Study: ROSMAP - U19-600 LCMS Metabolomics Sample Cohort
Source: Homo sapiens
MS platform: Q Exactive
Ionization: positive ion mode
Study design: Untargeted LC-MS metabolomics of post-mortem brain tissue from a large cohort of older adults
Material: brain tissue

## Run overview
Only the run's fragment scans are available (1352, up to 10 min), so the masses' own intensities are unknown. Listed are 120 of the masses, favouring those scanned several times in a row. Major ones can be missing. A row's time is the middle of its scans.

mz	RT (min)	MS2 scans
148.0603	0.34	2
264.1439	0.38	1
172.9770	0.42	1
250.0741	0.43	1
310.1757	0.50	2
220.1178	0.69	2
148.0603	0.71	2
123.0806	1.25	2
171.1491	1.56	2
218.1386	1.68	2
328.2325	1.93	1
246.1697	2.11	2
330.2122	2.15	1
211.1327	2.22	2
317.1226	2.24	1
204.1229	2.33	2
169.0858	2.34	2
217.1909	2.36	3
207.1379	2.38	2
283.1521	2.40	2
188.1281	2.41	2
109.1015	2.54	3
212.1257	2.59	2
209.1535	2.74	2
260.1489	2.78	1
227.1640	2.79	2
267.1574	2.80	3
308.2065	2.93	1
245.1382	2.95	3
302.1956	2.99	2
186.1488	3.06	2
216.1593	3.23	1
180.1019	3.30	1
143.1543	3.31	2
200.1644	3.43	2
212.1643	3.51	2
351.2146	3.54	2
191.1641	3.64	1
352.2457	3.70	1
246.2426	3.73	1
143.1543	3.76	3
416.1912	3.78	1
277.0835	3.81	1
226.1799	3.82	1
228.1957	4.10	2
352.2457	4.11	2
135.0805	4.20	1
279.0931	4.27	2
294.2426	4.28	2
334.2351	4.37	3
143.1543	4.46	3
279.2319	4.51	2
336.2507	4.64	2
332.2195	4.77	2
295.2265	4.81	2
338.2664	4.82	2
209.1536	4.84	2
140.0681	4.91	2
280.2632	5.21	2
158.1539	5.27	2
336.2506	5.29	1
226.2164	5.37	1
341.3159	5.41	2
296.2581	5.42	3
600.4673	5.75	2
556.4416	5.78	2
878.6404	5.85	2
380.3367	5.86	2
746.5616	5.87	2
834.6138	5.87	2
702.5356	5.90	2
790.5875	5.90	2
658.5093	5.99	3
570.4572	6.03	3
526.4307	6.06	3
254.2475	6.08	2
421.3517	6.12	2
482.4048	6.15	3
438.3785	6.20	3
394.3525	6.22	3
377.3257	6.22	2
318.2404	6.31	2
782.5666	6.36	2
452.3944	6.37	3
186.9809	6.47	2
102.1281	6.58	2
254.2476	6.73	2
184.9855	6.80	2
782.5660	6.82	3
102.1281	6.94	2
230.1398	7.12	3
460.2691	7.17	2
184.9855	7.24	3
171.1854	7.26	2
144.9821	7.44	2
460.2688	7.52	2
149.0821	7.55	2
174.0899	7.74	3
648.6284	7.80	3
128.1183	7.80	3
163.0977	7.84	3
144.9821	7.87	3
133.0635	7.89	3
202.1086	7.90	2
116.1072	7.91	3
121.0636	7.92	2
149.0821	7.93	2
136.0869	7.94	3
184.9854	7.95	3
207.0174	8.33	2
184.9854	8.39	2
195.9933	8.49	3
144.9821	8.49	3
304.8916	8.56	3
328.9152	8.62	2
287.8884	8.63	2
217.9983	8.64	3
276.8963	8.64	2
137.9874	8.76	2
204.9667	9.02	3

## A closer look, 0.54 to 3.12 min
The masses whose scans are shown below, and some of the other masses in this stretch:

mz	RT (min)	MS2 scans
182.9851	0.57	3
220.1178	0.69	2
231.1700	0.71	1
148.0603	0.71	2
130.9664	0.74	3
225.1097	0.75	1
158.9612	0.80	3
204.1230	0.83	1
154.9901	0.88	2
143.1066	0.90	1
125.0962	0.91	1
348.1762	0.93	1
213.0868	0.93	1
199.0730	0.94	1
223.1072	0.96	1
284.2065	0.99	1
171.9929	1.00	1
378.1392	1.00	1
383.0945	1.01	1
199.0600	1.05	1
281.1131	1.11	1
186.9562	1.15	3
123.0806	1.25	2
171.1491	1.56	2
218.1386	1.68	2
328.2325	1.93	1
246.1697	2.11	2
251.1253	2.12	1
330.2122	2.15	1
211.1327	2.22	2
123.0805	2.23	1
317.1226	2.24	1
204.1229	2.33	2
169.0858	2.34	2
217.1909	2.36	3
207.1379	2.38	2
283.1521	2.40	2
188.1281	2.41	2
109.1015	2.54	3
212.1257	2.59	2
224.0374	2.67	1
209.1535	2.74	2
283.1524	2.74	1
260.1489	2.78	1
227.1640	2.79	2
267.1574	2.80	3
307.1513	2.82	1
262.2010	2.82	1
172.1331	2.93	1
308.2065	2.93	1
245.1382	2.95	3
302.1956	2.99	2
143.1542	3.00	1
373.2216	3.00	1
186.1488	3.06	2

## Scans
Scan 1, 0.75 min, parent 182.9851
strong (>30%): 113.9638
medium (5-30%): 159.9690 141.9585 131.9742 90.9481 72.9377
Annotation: Likely inorganic or metal-containing ion.

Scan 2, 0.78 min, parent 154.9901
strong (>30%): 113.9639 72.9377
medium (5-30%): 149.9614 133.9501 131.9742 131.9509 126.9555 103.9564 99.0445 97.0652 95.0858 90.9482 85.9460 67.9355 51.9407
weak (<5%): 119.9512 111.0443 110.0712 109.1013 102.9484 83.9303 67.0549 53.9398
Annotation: Likely inorganic or metal-containing ion.

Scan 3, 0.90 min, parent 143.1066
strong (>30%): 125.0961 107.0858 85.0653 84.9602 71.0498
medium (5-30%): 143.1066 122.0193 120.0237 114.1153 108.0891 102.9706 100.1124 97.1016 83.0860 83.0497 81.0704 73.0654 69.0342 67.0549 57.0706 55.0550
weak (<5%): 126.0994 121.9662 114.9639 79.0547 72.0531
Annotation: C8H15O2+; most likely C8H14O2 as [M+H]+. No structure assigned.
Peak formulas, by exact mass: 55.0550 C4H7+ loss of C4H8O2 | 57.0706 C4H9+ loss of C4H6O2 | 67.0549 C5H7+ loss of C3H8O2 | 69.0342 C4H5O+ loss of C4H10O | 71.0498 C4H7O+ loss of C4H8O | 73.0654 C4H9O+ loss of C4H6O | 79.0547 C6H7+ | 81.0704 C6H9+ loss of C2H6O2 | 83.0497 C5H7O+ loss of C3H8O | 83.0860 C6H11+ loss of C2H4O2 | 85.0653 C5H9O+ loss of C3H6O | 97.1016 C7H13+ loss of CH2O2 | 107.0858 C8H11+ loss of 2 H2O | 125.0961 C8H13O+ loss of H2O | 143.1066 C8H15O2+ (precursor)

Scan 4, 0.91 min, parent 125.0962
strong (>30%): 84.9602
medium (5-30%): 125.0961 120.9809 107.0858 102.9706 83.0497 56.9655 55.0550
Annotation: Elutes with scan 3, and together they fit one molecule, C8H14O2, as [M+H]+ there and [M+H-H2O]+ here. The ion is then C8H13O+.

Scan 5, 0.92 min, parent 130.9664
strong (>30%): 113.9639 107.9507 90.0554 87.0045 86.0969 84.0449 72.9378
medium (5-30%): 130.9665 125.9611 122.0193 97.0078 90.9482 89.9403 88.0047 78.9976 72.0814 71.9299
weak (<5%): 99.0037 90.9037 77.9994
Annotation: Probably not a sample metabolite as such: iron adduct ion, FeC2H5NO2+.

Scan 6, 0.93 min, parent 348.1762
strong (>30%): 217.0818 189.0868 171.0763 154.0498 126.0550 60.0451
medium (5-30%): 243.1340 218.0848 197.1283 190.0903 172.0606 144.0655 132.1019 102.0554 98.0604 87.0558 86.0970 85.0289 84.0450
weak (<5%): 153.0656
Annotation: C14H26N3O7+; most likely C14H25N3O7 as [M+H]+. No structure assigned. Likely class: Carboxylic acids and derivatives.
Peak formulas, by exact mass: 60.0451 C2H6NO+ | 84.0450 C4H6NO+ | 85.0289 C4H5O2+ | 86.0970 C5H12N+ | 87.0558 C3H7N2O+ | 98.0604 C5H8NO+ | 102.0554 C4H8NO2+ | 126.0550 C6H8NO2+ | 132.1019 C6H14NO2+ | 144.0655 C6H10NO3+ | 153.0656 C7H9N2O2+ | 154.0498 C7H8NO3+ | 171.0763 C7H11N2O3+ | 172.0606 C7H10NO4+ | 189.0868 C7H13N2O4+ | 197.1283 C10H17N2O2+ | 217.0818 C8H13N2O5+ | 243.1340 C11H19N2O4+
Chance of each structure for C14H25N3O7 [M+H]+: 24% Ser-Glu-Leu, CC(C)CC(NC(=O)C(CCC(=O)O)NC(=O)C(N)CO)C(=O)O | 7% Ser-Glu-Ile, CCC(C)C(NC(=O)C(CCC(=O)O)NC(=O)C(N)CO)C(=O)O | 69% other

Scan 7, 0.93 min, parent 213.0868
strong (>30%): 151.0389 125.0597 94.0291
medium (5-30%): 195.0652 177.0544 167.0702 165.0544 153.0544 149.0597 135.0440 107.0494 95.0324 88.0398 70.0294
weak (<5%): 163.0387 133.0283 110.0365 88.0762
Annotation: C9H13N2O4+; most likely C9H12N2O4 as [M+H]+. No structure assigned.
Peak formulas, by exact mass: 70.0294 C3H4NO+ | 88.0398 C3H6NO2+ | 88.0762 C4H10NO+ | 94.0291 C5H4NO+ | 107.0494 C7H7O+ | 125.0597 C7H9O2+ loss of C2H4N2O2 | 133.0283 C8H5O2+ | 135.0440 C8H7O2+ loss of CH6N2O2 | 151.0389 C8H7O3+ loss of CH6N2O | 153.0544 C8H9O3+ loss of CH4N2O

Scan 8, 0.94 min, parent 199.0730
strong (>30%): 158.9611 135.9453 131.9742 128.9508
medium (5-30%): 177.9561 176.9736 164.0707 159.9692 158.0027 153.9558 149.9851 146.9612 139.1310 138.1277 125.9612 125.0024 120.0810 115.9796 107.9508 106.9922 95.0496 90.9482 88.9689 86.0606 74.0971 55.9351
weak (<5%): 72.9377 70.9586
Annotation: Probably not a sample metabolite as such: calcium adduct ion, CaC5H16N2O2Na+.

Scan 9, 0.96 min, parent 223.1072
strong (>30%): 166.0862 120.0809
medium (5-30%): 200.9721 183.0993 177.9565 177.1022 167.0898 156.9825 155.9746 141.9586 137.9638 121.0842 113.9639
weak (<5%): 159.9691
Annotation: [M+H]+ of C11H14N2O3; probably Glycyl-phenylalanine, NCC(=O)NC(Cc1ccccc1)C(=O)O or a near isomer. Likely class: Carboxylic acids and derivatives.
Peak formulas, by exact mass: 120.0809 C8H10N+ | 166.0862 C9H12NO2+ loss of C2H3NO | 177.1022 C10H13N2O+ loss of CH2O2

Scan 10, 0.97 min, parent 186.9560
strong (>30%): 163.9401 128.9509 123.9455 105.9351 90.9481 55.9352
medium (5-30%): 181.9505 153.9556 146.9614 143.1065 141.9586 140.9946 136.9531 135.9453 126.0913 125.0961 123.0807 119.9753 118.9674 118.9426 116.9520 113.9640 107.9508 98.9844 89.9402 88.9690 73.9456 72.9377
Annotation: Likely inorganic or metal-containing ion.

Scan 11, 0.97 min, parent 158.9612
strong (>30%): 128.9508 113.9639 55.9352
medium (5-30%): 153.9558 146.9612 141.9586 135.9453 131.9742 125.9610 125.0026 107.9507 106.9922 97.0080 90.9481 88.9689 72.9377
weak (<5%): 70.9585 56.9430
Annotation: Likely inorganic or metal-containing ion.

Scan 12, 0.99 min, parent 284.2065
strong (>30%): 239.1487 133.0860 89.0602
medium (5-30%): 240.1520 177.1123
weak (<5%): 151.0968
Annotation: [M+NH4]+ of C12H26O6; best candidate, uncertain: 3,6,9,12,15-Pentaoxaheptadecan-1-ol, CCOCCOCCOCCOCCOCCO. Likely class: Organooxygen compounds.
Peak formulas, by exact mass: 89.0602 C4H9O2+ | 133.0860 C6H13O3+ | 151.0968 C6H15O4+ | 239.1487 C10H23O6+ loss of C2H7N
Chance of each structure for C12H26O6 [M+NH4]+: 54% 3,6,9,12,15-Pentaoxaheptadecan-1-ol, CCOCCOCCOCCOCCOCCO | 46% other

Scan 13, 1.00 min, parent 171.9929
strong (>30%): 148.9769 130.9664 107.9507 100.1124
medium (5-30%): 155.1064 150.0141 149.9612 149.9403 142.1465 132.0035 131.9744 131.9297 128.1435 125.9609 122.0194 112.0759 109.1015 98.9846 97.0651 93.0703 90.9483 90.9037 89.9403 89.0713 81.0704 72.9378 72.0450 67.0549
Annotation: Likely inorganic or metal-containing ion.

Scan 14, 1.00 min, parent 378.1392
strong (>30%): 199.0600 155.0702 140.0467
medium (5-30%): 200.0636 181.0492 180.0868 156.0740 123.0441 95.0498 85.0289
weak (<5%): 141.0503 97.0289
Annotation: Glucosyringic acid, COc1cc(C(=O)O)cc(OC)c1OC1OC(CO)C(O)C(O)C1O or a close isomer (C15H20O10, [M+NH4]+). Likely class: Tannins.
Peak formulas, by exact mass: 85.0289 C4H5O2+ | 95.0498 C6H7O+ | 97.0289 C5H5O2+ | 123.0441 C7H7O2+ | 140.0467 C7H8O3+• | 155.0702 C8H11O3+ | 180.0868 C6H14NO5+ | 181.0492 C9H9O4+ | 199.0600 C9H11O5+
Chance of each structure for C15H20O10 [M+NH4]+: 40% Glucosyringic acid, COc1cc(C(=O)O)cc(OC)c1OC1OC(CO)C(O)C(O)C1O | 12% Benzoic acid + 1O, 2MeO, O-Hex, COc1cc(C(=O)OC2OC(CO)C(O)C(O)C2O)cc(OC)c1O | 48% other

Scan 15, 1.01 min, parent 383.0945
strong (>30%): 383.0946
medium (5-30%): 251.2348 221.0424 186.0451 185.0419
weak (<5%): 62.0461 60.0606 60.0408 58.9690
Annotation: Comes out with scan 14, and together they fit one molecule, C15H20O10, as [M+NH4]+ there and [M+Na]+ here. So this ion is probably C15H20NaO10+.
Peak formulas, by exact mass: 185.0419 C6H10NaO5+ | 221.0424 C9H10NaO5+ | 383.0946 C15H20NaO10+ (precursor)
Chance of each structure for C15H20O10 [M+Na]+: 9% Benzoic acid + 1O, 2MeO, O-Hex, COc1cc(C(=O)OC2OC(CO)C(O)C(O)C2O)cc(OC)c1O | 6% COc1cc(C(=O)OC2OC(CO)C(O)C(O)C2O)cc(O)c1OC | 5% Glucosyringic acid, COc1cc(C(=O)O)cc(OC)c1OC1OC(CO)C(O)C(O)C1O | 80% other

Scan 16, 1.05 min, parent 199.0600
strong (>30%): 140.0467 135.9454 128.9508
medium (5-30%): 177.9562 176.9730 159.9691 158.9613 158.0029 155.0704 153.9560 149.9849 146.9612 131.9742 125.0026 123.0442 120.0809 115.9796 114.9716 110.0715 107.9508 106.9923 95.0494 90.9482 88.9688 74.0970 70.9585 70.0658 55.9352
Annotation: Mass differences fit CO2 to 155.0704. Low-mass fragments fit 155.0704 C8H11O3+, 123.0442 C7H7O2+, 120.0809 C8H10N+, 95.0494 C6H7O+. Commonly read as 120.0809 (phenylalanine immonium), though other structures fit.

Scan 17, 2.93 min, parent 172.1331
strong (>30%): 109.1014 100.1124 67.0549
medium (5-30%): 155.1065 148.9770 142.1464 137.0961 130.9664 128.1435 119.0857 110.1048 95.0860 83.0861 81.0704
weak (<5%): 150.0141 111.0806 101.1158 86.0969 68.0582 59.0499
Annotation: Ion formula C9H18NO2+; adduct and structure open.
Peak formulas, by exact mass: 59.0499 C3H7O+ | 67.0549 C5H7+ | 81.0704 C6H9+ loss of C3H9NO2 | 83.0861 C6H11+ loss of C3H7NO2 | 95.0860 C7H11+ loss of C2H7NO2 | 109.1014 C8H13+ loss of CH5NO2 | 111.0806 C7H11O+ loss of C2H7NO | 119.0857 C9H11+ loss of 2 H2O + NH3 | 137.0961 C9H13O+ loss of H2O + NH3 | 155.1065 C9H15O2+ loss of NH3

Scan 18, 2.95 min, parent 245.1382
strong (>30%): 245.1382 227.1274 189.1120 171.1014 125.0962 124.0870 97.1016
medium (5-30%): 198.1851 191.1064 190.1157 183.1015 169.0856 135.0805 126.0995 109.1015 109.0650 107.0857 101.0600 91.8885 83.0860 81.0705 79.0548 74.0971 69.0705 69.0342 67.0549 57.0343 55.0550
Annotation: Ion formula C12H21O5+; adduct and structure open.
Peak formulas, by exact mass: 55.0550 C4H7+ | 57.0343 C3H5O+ | 67.0549 C5H7+ | 69.0342 C4H5O+ | 69.0705 C5H9+ | 79.0548 C6H7+ | 81.0705 C6H9+ | 83.0860 C6H11+ | 97.1016 C7H13+ | 101.0600 C5H9O2+ | 107.0857 C8H11+ | 109.0650 C7H9O+ | 109.1015 C8H13+ | 125.0962 C8H13O+ | 135.0805 C9H11O+ | 169.0856 C9H13O3+ loss of C3H8O2 | 171.1014 C9H15O3+ loss of C3H6O2 | 183.1015 C10H15O3+ loss of C2H6O2 | 189.1120 C9H17O4+ loss of C3H4O | 191.1064 C12H15O2+ loss of 3 H2O | 227.1274 C12H19O4+ loss of H2O | 245.1382 C12H21O5+ (precursor)

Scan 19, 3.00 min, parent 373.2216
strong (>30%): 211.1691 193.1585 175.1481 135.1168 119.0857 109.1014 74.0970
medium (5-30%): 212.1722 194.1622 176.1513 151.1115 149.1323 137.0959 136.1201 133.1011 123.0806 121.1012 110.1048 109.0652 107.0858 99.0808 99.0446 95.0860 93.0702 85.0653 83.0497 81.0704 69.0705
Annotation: C19H33O7+; most likely C19H32O7 as [M+H]+. No structure assigned. Likely class: Fatty Acyls.
Peak formulas, by exact mass: 69.0705 C5H9+ | 81.0704 C6H9+ | 83.0497 C5H7O+ | 85.0653 C5H9O+ | 93.0702 C7H9+ | 95.0860 C7H11+ | 99.0446 C5H7O2+ | 99.0808 C6H11O+ | 107.0858 C8H11+ | 109.0652 C7H9O+ | 109.1014 C8H13+ | 119.0857 C9H11+ | 121.1012 C9H13+ | 123.0806 C8H11O+ | 133.1011 C10H13+ | 135.1168 C10H15+ | 137.0959 C9H13O+ | 149.1323 C11H17+ | 151.1115 C10H15O+ | 175.1481 C13H19+ | 193.1585 C13H21O+ | 211.1691 C13H23O2+
Chance of each structure for C19H32O7 [M+H]+: 12% CC1=CC(=O)CC(C)(C)C1CCC(C)OC1OC(CO)C(O)C(O)C1O | 88% other

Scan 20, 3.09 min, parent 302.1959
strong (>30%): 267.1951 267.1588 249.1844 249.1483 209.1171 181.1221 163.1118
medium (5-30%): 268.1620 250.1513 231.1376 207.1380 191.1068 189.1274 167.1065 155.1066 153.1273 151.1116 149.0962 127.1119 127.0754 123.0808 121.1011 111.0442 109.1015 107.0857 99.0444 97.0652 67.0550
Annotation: C15H28NO5+; most likely C15H24O5 as [M+NH4]+. No structure assigned.
Peak formulas, by exact mass: 67.0550 C5H7+ | 97.0652 C6H9O+ | 99.0444 C5H7O2+ | 107.0857 C8H11+ | 109.1015 C8H13+ | 111.0442 C6H7O2+ | 121.1011 C9H13+ | 123.0808 C8H11O+ | 127.0754 C7H11O2+ | 127.1119 C8H15O+ | 149.0962 C10H13O+ | 151.1116 C10H15O+ | 153.1273 C10H17O+ | 155.1066 C9H15O2+ | 163.1118 C11H15O+ | 167.1065 C10H15O2+ | 181.1221 C11H17O2+ | 189.1274 C13H17O+ | 191.1068 C12H15O2+ | 207.1380 C13H19O2+ | 209.1171 C12H17O3+ | 231.1376 C15H19O2+ | 249.1483 C15H21O3+ loss of 2 H2O + NH3 | 267.1588 C15H23O4+ loss of H2O + NH3

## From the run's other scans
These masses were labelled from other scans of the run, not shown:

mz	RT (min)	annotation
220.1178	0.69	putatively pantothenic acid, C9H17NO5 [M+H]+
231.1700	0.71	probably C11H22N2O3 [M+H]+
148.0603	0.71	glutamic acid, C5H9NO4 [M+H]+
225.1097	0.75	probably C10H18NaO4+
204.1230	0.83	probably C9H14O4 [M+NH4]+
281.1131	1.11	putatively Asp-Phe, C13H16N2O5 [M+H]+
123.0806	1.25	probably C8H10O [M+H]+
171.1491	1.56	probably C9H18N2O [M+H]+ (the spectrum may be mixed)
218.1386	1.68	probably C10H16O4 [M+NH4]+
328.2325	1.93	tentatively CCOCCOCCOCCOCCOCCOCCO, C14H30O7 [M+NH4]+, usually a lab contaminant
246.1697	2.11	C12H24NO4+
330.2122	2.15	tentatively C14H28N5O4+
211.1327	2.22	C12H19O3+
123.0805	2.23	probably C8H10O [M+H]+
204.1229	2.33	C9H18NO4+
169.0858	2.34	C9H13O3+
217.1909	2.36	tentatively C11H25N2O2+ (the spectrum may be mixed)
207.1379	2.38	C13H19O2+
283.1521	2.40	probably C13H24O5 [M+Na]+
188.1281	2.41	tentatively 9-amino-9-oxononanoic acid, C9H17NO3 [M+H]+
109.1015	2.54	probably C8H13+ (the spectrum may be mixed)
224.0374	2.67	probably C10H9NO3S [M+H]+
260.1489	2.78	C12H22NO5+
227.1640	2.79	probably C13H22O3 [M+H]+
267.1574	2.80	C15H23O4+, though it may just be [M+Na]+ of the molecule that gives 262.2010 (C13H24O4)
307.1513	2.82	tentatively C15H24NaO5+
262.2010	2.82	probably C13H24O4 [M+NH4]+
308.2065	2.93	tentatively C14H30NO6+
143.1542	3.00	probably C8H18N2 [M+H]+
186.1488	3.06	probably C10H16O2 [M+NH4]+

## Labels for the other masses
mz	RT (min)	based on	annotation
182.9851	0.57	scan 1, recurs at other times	probably an inorganic or metal-containing ion (perhaps background, or a peak's tail)
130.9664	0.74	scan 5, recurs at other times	probably an iron adduct ion (perhaps background, or a peak's tail)
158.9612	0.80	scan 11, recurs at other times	probably an inorganic or metal-containing ion (perhaps background, or a peak's tail)
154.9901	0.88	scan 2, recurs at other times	probably an inorganic or metal-containing ion (perhaps background, or a peak's tail)
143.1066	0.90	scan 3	probably C8H14O2 [M+H]+
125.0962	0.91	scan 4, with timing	probably [M+H-H2O]+ of the molecule that gives 143.1066 (C8H14O2)
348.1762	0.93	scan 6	probably C14H25N3O7 [M+H]+
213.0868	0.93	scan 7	probably C9H12N2O4 [M+H]+
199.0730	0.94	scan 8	probably a calcium adduct ion
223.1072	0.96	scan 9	likely Glycyl-phenylalanine or an isomer, C11H14N2O3 [M+H]+
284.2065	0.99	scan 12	tentatively 3,6,9,12,15-Pentaoxaheptadecan-1-ol, C12H26O6 [M+NH4]+, usually a lab contaminant
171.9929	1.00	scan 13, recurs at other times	probably an inorganic or metal-containing ion (perhaps background, or a peak's tail)
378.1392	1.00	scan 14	Glucosyringic acid or an isomer, C15H20O10 [M+NH4]+
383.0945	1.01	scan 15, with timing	probably [M+Na]+ of the molecule that gives 378.1392 (Glucosyringic acid or an isomer)
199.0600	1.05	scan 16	unlabelled
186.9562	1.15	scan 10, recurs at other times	probably an inorganic or metal-containing ion (perhaps background, or a peak's tail)
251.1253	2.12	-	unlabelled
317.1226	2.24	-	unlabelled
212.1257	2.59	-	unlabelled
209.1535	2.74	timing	probably [M+H-H2O]+ of the molecule that gives 227.1640 (C13H22O3)
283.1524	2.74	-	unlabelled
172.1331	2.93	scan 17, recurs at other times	C9H18NO2+ (perhaps background, or a peak's tail)
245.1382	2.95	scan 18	C12H21O5+
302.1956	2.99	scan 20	probably C15H24O5 [M+NH4]+
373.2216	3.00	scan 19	probably C19H32O7 [M+H]+

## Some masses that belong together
- At 0.90 min, 2 masses probably come from one molecule, C8H14O2: 143.1066 [M+H]+ and 125.0962 [M+H-H2O]+.
- At 1.00 min, 2 masses probably come from one molecule, Glucosyringic acid or an isomer (C15H20O10): 378.1392 [M+NH4]+ and 383.0945 [M+Na]+.
- At 2.79 min, 2 masses probably come from one molecule, C13H22O3: 227.1640 [M+H]+ and 209.1535 [M+H-H2O]+.